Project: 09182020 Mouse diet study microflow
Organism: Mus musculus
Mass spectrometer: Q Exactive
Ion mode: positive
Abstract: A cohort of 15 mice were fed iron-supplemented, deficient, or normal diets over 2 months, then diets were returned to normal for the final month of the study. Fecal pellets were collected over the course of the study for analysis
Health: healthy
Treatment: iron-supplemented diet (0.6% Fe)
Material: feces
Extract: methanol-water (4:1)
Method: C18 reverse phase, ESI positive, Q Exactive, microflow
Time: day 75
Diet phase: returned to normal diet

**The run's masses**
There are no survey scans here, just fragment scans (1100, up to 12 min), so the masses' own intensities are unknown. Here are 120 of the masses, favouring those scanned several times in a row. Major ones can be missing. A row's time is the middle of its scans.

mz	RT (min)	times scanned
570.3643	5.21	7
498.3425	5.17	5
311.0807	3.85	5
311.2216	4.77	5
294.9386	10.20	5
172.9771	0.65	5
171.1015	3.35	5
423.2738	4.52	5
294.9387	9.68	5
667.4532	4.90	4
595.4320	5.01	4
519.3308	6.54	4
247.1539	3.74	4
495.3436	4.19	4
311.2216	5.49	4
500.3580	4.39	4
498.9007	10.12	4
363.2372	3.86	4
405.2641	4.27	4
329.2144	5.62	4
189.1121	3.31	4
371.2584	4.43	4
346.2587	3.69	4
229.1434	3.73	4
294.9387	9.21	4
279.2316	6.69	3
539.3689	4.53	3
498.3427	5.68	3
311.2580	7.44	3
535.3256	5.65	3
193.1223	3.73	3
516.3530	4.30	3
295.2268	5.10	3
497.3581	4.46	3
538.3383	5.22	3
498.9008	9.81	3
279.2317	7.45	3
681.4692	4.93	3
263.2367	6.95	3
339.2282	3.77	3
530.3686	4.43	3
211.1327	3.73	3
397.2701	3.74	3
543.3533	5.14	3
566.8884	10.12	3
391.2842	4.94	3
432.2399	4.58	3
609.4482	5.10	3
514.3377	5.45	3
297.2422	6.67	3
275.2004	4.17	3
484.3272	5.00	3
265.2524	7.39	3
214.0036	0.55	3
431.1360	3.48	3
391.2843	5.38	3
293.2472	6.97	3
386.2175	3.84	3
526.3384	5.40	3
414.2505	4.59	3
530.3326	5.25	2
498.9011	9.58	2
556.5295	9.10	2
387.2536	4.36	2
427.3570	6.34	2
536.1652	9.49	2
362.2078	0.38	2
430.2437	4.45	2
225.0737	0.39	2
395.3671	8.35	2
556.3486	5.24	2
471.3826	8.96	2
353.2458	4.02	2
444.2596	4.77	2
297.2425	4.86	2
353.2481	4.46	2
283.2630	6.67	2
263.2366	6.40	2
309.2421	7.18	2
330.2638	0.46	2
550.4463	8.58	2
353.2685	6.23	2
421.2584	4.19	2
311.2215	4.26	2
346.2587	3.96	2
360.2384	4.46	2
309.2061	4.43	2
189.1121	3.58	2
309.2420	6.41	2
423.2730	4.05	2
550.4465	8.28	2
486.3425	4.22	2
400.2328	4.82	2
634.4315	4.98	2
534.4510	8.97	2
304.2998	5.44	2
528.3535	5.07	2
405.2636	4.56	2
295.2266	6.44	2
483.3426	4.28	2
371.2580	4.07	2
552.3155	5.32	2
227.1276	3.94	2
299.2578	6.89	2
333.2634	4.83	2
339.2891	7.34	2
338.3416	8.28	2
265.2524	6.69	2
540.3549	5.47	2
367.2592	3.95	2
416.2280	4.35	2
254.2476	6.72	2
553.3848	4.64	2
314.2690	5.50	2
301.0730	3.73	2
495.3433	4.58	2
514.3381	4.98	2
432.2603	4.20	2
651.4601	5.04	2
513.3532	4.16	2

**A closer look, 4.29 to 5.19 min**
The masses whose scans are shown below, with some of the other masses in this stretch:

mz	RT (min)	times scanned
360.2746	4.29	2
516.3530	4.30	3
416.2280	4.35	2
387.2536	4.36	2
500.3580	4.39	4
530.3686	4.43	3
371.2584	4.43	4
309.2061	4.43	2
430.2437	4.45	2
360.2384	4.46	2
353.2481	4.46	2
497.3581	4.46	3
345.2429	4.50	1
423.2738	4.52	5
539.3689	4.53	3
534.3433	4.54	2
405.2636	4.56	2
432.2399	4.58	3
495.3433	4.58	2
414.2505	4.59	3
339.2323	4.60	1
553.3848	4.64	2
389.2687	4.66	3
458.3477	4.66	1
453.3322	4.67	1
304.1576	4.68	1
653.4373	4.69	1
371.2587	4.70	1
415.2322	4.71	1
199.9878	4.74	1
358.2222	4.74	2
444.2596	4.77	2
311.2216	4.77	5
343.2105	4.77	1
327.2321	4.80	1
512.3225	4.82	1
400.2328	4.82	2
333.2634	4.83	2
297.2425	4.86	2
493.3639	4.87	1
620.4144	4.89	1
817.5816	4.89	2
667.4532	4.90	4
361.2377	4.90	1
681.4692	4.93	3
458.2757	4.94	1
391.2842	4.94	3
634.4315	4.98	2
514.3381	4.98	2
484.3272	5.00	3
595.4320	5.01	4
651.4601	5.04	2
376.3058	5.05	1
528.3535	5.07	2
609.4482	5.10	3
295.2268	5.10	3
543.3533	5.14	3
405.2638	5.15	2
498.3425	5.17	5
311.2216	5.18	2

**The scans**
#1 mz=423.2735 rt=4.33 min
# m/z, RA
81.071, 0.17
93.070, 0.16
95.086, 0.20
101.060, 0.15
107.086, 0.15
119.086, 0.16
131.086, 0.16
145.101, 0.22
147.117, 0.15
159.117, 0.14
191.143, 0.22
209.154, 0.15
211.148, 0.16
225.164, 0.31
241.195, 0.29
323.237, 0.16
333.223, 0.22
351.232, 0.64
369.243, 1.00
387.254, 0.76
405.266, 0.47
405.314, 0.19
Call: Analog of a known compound (CC(CCC(=O)O)C1CCC2C3C(=O)C(O)C4CC(O)CCC4(C)C3CCC12C); mass difference +15.9949, +O. 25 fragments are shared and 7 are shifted. Ion C24H39O6+, neutral C24H38O6. The scaffold is a hypothesis.
Annotated peaks: 81.071 C6H9+; 93.070 C7H9+; 95.086 C7H11+; 107.086 C8H11+; 119.086 C9H11+; 131.086 C10H11+; 145.101 C11H13+; 147.117 C11H15+; 159.117 C12H15+; 211.148 C16H19+; 225.164 C17H21+; 323.237 C23H31O+; 333.223 C24H29O+; 351.232 C24H31O2+; 369.243 C24H33O3+; 387.254 C24H35O4+; 405.266 C24H37O5+

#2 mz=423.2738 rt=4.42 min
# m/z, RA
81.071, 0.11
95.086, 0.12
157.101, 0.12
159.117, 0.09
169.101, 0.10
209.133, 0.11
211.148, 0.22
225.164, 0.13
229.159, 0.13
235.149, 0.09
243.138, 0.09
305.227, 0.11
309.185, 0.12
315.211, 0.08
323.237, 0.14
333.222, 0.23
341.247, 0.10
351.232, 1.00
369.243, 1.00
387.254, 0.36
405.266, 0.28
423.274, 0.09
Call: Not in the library, but it fragments like a known compound (CCC(CO)OC(=O)CCC(C)C1CCC2C3C(=O)CC4CC(O)CCC4(C)C3CC(=O)C12C) offset by -54.0470 = -C4H6. (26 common, 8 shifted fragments) That gives C24H38O6 ([M+H]+). Treat the relationship as a lead only.
Annotated peaks: 95.086 C7H11+; 157.101 C12H13+; 159.117 C12H15+; 169.101 C13H13+; 209.133 C16H17+; 211.148 C16H19+; 229.159 C16H21O+; 305.227 C23H29+; 309.185 C21H25O2+; 323.237 C23H31O+; 333.222 C24H29O+; 351.232 C24H31O2+; 369.243 C24H33O3+; 387.254 C24H35O4+; 423.274 C24H39O6+ precursor

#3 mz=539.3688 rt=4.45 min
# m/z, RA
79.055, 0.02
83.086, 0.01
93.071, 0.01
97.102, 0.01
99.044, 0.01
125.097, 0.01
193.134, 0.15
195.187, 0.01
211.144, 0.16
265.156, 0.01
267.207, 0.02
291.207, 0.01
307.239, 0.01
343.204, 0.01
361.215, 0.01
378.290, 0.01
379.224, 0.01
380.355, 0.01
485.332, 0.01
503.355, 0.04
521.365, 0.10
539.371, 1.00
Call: Ion formula probably C29H51N2O7+.
Annotated peaks: 79.055 C6H7+; 83.086 C6H11+; 93.071 C7H9+; 97.102 C7H13+; 99.044 C5H7O2+; 125.097 C8H13O+; 193.134 C11H17N2O+; 195.187 C12H23N2+; 211.144 C11H19N2O2+; 265.156 C14H21N2O3+; 267.207 C15H27N2O2+; 291.207 C17H27N2O2+; 307.239 C18H31N2O2+; 379.224 C20H31N2O5+; 539.371 C29H51N2O7+ precursor

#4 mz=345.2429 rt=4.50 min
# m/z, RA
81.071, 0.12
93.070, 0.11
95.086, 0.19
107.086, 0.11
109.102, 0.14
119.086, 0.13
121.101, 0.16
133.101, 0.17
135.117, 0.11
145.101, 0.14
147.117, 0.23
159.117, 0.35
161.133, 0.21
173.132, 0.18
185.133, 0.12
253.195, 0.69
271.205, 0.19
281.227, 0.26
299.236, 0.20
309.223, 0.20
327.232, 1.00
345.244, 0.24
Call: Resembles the [M+H-2H2O]+ spectrum of Muricholic acid (CC(CCC(=O)O)C1CCC2C3C(O)C(O)C4CC(O)CCC4(C)C3CCC12C, m/z 373.2737); the precursor differs by -C2H4. 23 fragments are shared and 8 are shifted. Ion formula C22H33O3+. The formula is firmer than the structure.
Annotated peaks: 81.071 C6H9+; 93.070 C7H9+; 95.086 C7H11+; 107.086 C8H11+; 109.102 C8H13+; 119.086 C9H11+; 145.101 C11H13+; 147.117 C11H15+; 159.117 C12H15+; 161.133 C12H17+; 173.132 C13H17+; 185.133 C14H17+; 309.223 C22H29O+; 327.232 C22H31O2+; 345.244 C22H33O3+ precursor

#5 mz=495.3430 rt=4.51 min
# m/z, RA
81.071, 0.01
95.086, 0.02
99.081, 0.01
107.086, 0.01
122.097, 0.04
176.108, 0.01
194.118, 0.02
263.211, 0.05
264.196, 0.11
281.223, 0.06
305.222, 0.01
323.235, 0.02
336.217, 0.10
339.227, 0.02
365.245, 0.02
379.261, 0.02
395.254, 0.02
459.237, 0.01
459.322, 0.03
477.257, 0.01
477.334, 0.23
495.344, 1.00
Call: Formula only (level 4): C27H46N2O6, [M+H]+.
Annotated peaks: 81.071 C6H9+; 95.086 C7H11+; 99.081 C6H11O+; 107.086 C8H11+; 122.097 C8H12N+; 176.108 C11H14NO+; 194.118 C11H16NO2+; 264.196 C16H26NO2+; 281.223 C16H29N2O2+; 336.217 C19H30NO4+; 365.245 C20H33N2O4+; 379.261 C21H35N2O4+; 395.254 C21H35N2O5+; 459.322 C27H43N2O4+; 477.334 C27H45N2O5+; 495.344 C27H47N2O6+ precursor

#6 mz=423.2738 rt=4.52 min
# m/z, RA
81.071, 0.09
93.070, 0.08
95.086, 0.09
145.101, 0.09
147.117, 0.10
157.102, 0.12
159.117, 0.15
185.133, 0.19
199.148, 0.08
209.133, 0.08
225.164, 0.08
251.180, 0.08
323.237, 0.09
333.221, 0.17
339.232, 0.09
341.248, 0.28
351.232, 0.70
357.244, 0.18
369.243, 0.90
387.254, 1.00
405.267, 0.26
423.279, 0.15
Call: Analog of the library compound (CC(CCC(=O)O)C1CCC2C3C(=O)C(O)C4CC(O)CCC4(C)C3CCC12C); mass difference +15.9949, +O. (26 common, 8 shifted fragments) Likely C24H38O6, observed as [M+H]+. Most simply an extra oxygen (hydroxylated or oxidized form), position undetermined. The formula is firmer than the structure.
Annotated peaks: 81.071 C6H9+; 93.070 C7H9+; 95.086 C7H11+; 145.101 C11H13+; 147.117 C11H15+; 157.102 C12H13+; 159.117 C12H15+; 185.133 C14H17+; 199.148 C15H19+; 225.164 C17H21+; 323.237 C23H31O+; 333.221 C24H29O+; 339.232 C23H31O2+; 341.248 C23H33O2+; 351.232 C24H31O2+; 369.243 C24H33O3+; 387.254 C24H35O4+; 423.279 C24H39O6+ precursor

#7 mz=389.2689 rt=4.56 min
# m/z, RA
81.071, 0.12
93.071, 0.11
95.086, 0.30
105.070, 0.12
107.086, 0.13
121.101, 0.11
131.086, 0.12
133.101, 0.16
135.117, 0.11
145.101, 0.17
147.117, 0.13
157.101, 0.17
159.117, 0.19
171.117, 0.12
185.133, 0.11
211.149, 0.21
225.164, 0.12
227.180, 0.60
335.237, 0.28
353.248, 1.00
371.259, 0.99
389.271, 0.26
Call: Ion formula C24H37O4+; adduct and structure open. Likely class: Steroids and steroid derivatives.
Annotated peaks: 81.071 C6H9+; 93.071 C7H9+; 95.086 C7H11+; 105.070 C8H9+; 107.086 C8H11+; 131.086 C10H11+; 145.101 C11H13+; 147.117 C11H15+; 157.101 C12H13+; 159.117 C12H15+; 171.117 C13H15+; 185.133 C14H17+; 211.149 C16H19+; 225.164 C17H21+; 227.180 C17H23+; 335.237 C24H31O+; 353.248 C24H33O2+; 371.259 C24H35O3+; 389.271 C24H37O4+ precursor

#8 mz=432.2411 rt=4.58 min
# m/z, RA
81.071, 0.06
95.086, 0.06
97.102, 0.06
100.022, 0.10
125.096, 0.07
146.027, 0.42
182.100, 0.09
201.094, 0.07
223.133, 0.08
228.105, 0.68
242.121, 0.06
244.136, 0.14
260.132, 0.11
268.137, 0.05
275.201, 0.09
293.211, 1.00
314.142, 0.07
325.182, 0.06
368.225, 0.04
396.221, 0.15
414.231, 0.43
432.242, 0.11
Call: Ion C21H38NO6S+, likely [M+H]+ of C21H37NO6S; structure open.
Annotated peaks: 81.071 C6H9+; 95.086 C7H11+; 97.102 C7H13+; 100.022 C4H6NS+; 125.096 C8H13O+; 146.027 C5H8NO2S+; 182.100 C10H16NS+; 201.094 C10H17O2S+; 223.133 C13H19O3+; 228.105 C11H18NO2S+; 242.121 C12H20NO2S+; 260.132 C12H22NO3S+; 268.137 C14H22NO2S+; 275.201 C18H27O2+; 293.211 C18H29O3+; 314.142 C15H24NO4S+; 368.225 C20H34NO3S+; 396.221 C21H34NO4S+; 414.231 C21H36NO5S+; 432.242 C21H38NO6S+ precursor
Structure candidates for C21H37NO6S [M+H]+, most likely first: CCCCCC(O)C(C=CC(=O)CCCCCCCC(=O)O)SCC(N)C(=O)O (in silico) 13%; CCCCCC1OC1C(CC(=O)CCCCCCCC(=O)O)SCC(N)C(=O)O (in silico) 7%; none of these 80%

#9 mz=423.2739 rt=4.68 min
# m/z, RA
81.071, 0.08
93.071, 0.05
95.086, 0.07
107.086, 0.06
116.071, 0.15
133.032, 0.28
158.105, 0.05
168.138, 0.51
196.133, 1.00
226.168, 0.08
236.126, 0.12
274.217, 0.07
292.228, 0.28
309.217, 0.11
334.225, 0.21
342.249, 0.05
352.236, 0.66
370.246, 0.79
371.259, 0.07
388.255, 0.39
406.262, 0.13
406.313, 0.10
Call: Ion formula C24H39O6+; adduct and structure open. This scan alone may not settle the call. Much of the strong signal is not assigned to this ion.

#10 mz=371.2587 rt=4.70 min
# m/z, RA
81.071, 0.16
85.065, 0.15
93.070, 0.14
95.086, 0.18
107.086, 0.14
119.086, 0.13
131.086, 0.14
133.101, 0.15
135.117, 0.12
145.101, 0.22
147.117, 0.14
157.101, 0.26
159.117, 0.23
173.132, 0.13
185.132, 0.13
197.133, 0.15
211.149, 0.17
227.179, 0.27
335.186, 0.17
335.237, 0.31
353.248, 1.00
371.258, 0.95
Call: Ion C24H35O3+, likely [M+H-2H2O]+ of C24H38O5; structure open. Likely class: Steroids and steroid derivatives.
Annotated peaks: 81.071 C6H9+; 85.065 C5H9O+; 93.070 C7H9+; 95.086 C7H11+; 107.086 C8H11+; 119.086 C9H11+; 131.086 C10H11+; 145.101 C11H13+; 147.117 C11H15+; 157.101 C12H13+; 159.117 C12H15+; 173.132 C13H17+; 185.132 C14H17+; 197.133 C15H17+; 211.149 C16H19+; 227.179 C17H23+; 353.248 C24H33O2+; 371.258 C24H35O3+ precursor
Structure candidates for C24H38O5 [M+H-2H2O]+, most likely first: CC(CCC(=O)O)C1CCC2C3C(=CC(O)C12C)C1(C)CCC(O)CC1CC3O 12%; CC(CCC(=O)O)C1CCC2C3C(=O)C(O)C4CC(O)CCC4(C)C3CCC12C 10%; CC(CCC(=O)O)C1CCC2C3C(O)C=C4CC(O)CCC4(C)C3C(O)CC12C 3%; none of these 75%

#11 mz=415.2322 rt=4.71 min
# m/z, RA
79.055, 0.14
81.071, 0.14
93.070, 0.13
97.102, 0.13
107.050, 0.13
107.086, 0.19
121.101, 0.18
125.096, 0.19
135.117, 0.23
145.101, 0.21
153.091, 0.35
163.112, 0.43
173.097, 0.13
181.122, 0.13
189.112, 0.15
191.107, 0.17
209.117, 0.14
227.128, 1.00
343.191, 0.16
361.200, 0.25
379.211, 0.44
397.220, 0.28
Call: Ion formula probably C21H35O8+.
Annotated peaks: 79.055 C6H7+; 81.071 C6H9+; 93.070 C7H9+; 97.102 C7H13+; 107.050 C7H7O+; 107.086 C8H11+; 125.096 C8H13O+; 145.101 C11H13+; 153.091 C9H13O2+; 163.112 C11H15O+; 173.097 C12H13O+; 181.122 C11H17O2+; 189.112 C9H17O4+; 191.107 C12H15O2+; 209.117 C12H17O3+; 227.128 C12H19O4+; 343.191 C21H27O4+; 379.211 C21H31O6+

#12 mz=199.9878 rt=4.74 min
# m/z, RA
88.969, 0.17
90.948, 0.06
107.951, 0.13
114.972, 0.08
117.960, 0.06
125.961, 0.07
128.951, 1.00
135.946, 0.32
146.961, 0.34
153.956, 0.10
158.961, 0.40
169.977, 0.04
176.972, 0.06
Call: Reads as inorganic or metal-containing ion.

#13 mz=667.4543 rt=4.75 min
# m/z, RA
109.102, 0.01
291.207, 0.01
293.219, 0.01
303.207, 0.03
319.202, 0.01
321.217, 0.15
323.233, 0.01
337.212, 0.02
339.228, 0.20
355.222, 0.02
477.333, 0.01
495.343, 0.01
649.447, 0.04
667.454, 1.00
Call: Losses from the precursor: H2O to 649.447.

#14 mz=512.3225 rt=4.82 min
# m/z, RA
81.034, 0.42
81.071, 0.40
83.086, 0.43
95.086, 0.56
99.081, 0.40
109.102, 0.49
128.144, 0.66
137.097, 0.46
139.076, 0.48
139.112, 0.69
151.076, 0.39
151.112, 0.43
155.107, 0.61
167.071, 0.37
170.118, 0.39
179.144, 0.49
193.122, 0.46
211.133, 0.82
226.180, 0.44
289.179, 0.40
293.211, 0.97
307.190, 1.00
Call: Ion formula probably C27H46NO8+. This scan alone may not settle the call.
Annotated peaks: 81.034 C5H5O+; 81.071 C6H9+; 83.086 C6H11+; 95.086 C7H11+; 99.081 C6H11O+; 109.102 C8H13+; 128.144 C8H18N+; 137.097 C9H13O+; 139.076 C8H11O2+; 139.112 C9H15O+; 151.076 C9H11O2+; 151.112 C10H15O+; 155.107 C9H15O2+; 167.071 C9H11O3+; 170.118 C9H16NO2+; 179.144 C12H19O+; 193.122 C12H17O2+; 211.133 C12H19O3+; 226.180 C13H24NO2+; 293.211 C18H29O3+; 307.190 C18H27O4+

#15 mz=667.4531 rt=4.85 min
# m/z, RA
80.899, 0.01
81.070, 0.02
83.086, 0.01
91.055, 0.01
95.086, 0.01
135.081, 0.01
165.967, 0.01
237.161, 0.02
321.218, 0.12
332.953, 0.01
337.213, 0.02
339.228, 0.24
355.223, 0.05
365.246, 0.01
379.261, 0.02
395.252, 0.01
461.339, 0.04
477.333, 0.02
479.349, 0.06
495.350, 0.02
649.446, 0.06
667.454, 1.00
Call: Tentative formulas, best first: C36H63N2O9+, score 0.79. Top candidate: [M+H]+ of C36H62N2O9. Under C36H63N2O9+: peaks explained: 649.446 C36H61N2O8+, 479.349 C27H47N2O5+, 477.333 C27H45N2O5+, 461.339 C27H45N2O4+, 379.261 C21H35N2O4+, 355.223 C18H31N2O5+, 339.228 C18H31N2O4+, 337.213 C18H29N2O4+, 321.218 C18H29N2O3+, 237.161 C13H21N2O2+, 135.081 C9H11O+, 95.086 C7H11+, 91.055 C7H7+, 83.086 C6H11+, 81.070 C6H9+. Losses from the precursor: H2O to 649.446.

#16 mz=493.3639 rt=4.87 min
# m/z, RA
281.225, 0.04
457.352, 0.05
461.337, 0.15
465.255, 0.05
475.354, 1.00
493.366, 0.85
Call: Ion formula probably C28H49N2O5+.
Annotated peaks: 461.337 C27H45N2O4+; 475.354 C28H47N2O4+; 493.366 C28H49N2O5+ precursor

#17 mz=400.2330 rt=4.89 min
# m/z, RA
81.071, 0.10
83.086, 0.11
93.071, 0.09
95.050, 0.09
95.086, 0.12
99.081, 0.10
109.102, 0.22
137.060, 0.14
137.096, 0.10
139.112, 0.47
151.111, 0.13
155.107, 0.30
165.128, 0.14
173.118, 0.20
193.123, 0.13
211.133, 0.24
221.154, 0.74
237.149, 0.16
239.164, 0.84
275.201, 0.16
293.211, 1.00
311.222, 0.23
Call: Ion formula probably C20H34NO7+. This ion alone may not settle the call.
Annotated peaks: 81.071 C6H9+; 83.086 C6H11+; 93.071 C7H9+; 95.050 C6H7O+; 95.086 C7H11+; 99.081 C6H11O+; 109.102 C8H13+; 137.060 C8H9O2+; 137.096 C9H13O+; 139.112 C9H15O+; 151.111 C10H15O+; 155.107 C9H15O2+; 165.128 C11H17O+; 173.118 C9H17O3+; 193.123 C12H17O2+; 211.133 C12H19O3+; 221.154 C14H21O2+; 237.149 C14H21O3+; 239.164 C14H23O3+; 275.201 C18H27O2+; 293.211 C18H29O3+; 311.222 C18H31O4+

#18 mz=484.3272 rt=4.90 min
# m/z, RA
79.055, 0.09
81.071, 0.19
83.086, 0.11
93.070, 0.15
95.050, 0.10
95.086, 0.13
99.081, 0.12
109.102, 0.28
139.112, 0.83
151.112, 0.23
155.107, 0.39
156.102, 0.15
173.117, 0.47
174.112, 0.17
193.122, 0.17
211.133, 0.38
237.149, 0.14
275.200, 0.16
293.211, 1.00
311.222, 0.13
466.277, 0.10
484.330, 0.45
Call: Fragments with one fitting formula: 174.112 C8H16NO3+, 173.117 C9H17O3+, 156.102 C8H14NO2+, 155.107 C9H15O2+, 151.112 C10H15O+, 139.112 C9H15O+, 109.102 C8H13+, 99.081 C6H11O+, 95.086 C7H11+, 95.050 C6H7O+, 93.070 C7H9+, 83.086 C6H11+, 81.071 C6H9+, 79.055 C6H7+.

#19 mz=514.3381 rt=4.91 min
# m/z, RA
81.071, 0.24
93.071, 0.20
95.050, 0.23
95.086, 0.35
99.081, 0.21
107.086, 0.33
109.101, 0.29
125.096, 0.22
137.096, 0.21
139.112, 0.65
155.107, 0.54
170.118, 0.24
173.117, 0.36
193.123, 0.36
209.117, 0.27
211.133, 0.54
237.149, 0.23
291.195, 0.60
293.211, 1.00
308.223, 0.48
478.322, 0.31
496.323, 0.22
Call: Ion formula probably C27H48NO8+.
Annotated peaks: 81.071 C6H9+; 93.071 C7H9+; 95.050 C6H7O+; 95.086 C7H11+; 99.081 C6H11O+; 107.086 C8H11+; 109.101 C8H13+; 125.096 C8H13O+; 137.096 C9H13O+; 139.112 C9H15O+; 155.107 C9H15O2+; 170.118 C9H16NO2+; 173.117 C9H17O3+; 193.123 C12H17O2+; 209.117 C12H17O3+; 211.133 C12H19O3+; 237.149 C14H21O3+; 293.211 C18H29O3+; 308.223 C18H30NO3+

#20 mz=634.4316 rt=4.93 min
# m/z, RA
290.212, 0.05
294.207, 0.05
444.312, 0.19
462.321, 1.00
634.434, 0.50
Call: Formula C36H59NO8 ([M+H]+), rings plus double bonds: 8. No structure assigned.
Annotated peaks: 290.212 C18H28NO2+; 294.207 C17H28NO3+; 444.312 C27H42NO4+; 462.321 C27H44NO5+; 634.434 C36H60NO8+ precursor

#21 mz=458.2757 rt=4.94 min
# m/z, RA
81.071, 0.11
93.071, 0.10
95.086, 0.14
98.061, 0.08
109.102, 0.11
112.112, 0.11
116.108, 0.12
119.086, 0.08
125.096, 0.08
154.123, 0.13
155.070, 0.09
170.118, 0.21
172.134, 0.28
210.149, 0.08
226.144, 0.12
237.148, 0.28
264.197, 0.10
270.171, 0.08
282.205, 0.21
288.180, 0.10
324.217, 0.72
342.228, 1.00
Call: Ion formula probably C23H40NO8+.
Annotated peaks: 81.071 C6H9+; 93.071 C7H9+; 95.086 C7H11+; 98.061 C5H8NO+; 109.102 C8H13+; 112.112 C7H14N+; 116.108 C6H14NO+; 119.086 C9H11+; 125.096 C8H13O+; 154.123 C9H16NO+; 155.070 C8H11O3+; 170.118 C9H16NO2+; 172.134 C9H18NO2+; 210.149 C12H20NO2+; 226.144 C12H20NO3+; 237.148 C14H21O3+; 264.197 C16H26NO2+; 270.171 C14H24NO4+; 288.180 C14H26NO5+; 324.217 C18H30NO4+; 342.228 C18H32NO5+

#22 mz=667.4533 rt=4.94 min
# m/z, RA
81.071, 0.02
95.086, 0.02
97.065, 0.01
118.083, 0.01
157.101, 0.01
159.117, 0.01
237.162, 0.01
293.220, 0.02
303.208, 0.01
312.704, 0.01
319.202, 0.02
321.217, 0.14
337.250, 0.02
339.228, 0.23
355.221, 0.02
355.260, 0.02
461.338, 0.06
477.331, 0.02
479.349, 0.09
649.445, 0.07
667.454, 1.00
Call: Tentative formulas, best first: C36H63N2O9+, score 0.59. Top candidate: [M+H]+ of C36H62N2O9. Under C36H63N2O9+: fragments: 649.445 C36H61N2O8+, 479.349 C27H47N2O5+, 461.338 C27H45N2O4+, 355.260 C19H35N2O4+, 339.228 C18H31N2O4+, 337.250 C19H33N2O3+, 321.217 C18H29N2O3+, 319.202 C18H27N2O3+, 303.208 C18H27N2O2+, 159.117 C12H15+, 157.101 C12H13+, 97.065 C6H9O+, 95.086 C7H11+, 81.071 C6H9+. Losses from the precursor: H2O to 649.445.

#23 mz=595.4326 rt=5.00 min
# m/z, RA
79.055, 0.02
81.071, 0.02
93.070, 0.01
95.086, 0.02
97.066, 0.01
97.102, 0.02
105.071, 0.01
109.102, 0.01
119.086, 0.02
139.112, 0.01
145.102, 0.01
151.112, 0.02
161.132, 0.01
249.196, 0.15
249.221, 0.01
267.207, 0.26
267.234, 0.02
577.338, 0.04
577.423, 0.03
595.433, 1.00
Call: Tentative formulas, best first: C33H59N2O7+, score 0.41. Losses from the precursor: H2O to 577.423. Fragments with one fitting formula: 151.112 C10H15O+, 119.086 C9H11+, 105.071 C8H9+, 97.102 C7H13+, 93.070 C7H9+, 79.055 C6H7+.

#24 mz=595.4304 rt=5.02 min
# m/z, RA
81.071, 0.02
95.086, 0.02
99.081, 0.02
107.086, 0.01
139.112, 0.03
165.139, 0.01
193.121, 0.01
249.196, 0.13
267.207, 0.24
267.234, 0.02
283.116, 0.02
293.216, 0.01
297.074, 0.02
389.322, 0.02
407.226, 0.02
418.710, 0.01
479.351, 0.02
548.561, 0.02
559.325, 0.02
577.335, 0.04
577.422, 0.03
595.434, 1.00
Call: Losses from the precursor: H2O to 577.422. Fragments with one fitting formula: 165.139 C10H17N2+, 139.112 C9H15O+, 107.086 C8H11+, 99.081 C6H11O+, 95.086 C7H11+, 81.071 C6H9+.

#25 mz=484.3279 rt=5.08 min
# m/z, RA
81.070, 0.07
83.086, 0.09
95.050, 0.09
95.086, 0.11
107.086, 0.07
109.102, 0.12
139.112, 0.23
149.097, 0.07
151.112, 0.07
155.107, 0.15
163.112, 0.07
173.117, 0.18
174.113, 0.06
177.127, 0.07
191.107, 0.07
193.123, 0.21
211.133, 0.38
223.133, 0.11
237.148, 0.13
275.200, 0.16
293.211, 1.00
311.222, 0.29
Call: Tentative formulas, best first: C26H46NO7+, score 0.38. Fragments with one fitting formula: 174.113 C8H16NO3+, 173.117 C9H17O3+, 163.112 C11H15O+, 155.107 C9H15O2+, 151.112 C10H15O+, 149.097 C10H13O+, 139.112 C9H15O+, 109.102 C8H13+, 107.086 C8H11+, 95.086 C7H11+, 95.050 C6H7O+, 83.086 C6H11+, 81.070 C6H9+.

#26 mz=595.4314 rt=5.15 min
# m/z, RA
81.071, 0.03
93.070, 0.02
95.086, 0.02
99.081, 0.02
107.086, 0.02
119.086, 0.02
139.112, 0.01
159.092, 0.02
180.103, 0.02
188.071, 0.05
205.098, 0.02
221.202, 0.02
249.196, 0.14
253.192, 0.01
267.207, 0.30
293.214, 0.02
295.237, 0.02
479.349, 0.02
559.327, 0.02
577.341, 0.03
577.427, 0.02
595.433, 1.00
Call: Tentative formulas, best first: C33H59N2O7+, score 0.59. Under C33H59N2O7+: assigned ions: 479.349 C27H47N2O5+, 267.207 C15H27N2O2+, 253.192 C14H25N2O2+, 249.196 C15H25N2O+, 221.202 C14H25N2+, 205.098 C11H13N2O2+, 188.071 C11H10NO2+, 180.103 C10H14NO2+, 159.092 C10H11N2+, 139.112 C9H15O+, 119.086 C9H11+, 107.086 C8H11+, 99.081 C6H11O+, 95.086 C7H11+, 93.070 C7H9+, 81.071 C6H9+.

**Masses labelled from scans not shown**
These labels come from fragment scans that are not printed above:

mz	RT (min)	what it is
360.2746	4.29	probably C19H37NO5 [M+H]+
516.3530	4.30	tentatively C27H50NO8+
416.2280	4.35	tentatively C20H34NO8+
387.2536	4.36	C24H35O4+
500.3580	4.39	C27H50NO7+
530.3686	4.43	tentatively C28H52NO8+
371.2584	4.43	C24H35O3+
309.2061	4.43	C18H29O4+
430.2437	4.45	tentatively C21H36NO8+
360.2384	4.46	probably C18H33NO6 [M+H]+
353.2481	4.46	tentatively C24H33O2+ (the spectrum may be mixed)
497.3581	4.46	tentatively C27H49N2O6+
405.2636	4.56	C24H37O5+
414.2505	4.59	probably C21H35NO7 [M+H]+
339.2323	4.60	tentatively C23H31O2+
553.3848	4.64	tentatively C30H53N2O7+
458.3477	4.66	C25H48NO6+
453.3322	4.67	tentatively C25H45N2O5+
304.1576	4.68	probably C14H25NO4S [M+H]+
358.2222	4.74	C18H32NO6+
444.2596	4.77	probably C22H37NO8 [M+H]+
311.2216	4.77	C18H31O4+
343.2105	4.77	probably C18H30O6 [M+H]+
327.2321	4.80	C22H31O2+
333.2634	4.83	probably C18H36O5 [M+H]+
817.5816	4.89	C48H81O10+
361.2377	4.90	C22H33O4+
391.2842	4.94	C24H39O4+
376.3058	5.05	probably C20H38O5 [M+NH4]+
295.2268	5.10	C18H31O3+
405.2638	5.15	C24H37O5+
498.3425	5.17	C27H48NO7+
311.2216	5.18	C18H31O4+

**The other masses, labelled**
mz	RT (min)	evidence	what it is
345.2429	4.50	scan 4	C22H33O3+
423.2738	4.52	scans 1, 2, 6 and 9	probably C24H38O6 [M+H]+
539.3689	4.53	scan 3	tentatively C29H51N2O7+
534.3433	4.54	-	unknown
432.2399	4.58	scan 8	probably C21H37NO6S [M+H]+
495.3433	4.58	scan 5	probably C27H46N2O6 [M+H]+
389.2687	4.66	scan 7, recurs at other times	C24H37O4+ (perhaps background, or a peak's tail)
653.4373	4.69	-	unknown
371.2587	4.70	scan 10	probably C24H38O5 [M+H-2H2O]+
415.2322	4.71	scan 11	tentatively C21H35O8+
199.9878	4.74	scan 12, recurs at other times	probably an inorganic or metal-containing ion (perhaps background, or a peak's tail)
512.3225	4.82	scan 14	tentatively C27H46NO8+
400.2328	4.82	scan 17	tentatively C20H34NO7+
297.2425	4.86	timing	probably [M+H-2H2O]+ of the molecule that gives 333.2634 (C18H36O5)
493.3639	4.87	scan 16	tentatively C28H49N2O5+
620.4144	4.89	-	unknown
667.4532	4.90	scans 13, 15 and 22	unknown
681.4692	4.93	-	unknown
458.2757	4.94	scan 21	tentatively C23H40NO8+
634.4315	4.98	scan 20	probably C36H59NO8 [M+H]+
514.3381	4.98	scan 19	tentatively C27H48NO8+
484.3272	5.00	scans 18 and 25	unknown
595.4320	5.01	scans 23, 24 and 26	unknown
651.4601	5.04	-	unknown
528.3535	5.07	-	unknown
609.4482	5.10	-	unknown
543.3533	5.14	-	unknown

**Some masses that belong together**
- At 4.83 min, 2 masses probably come from one molecule, C18H36O5: 333.2634 [M+H]+ and 297.2425 [M+H-2H2O]+.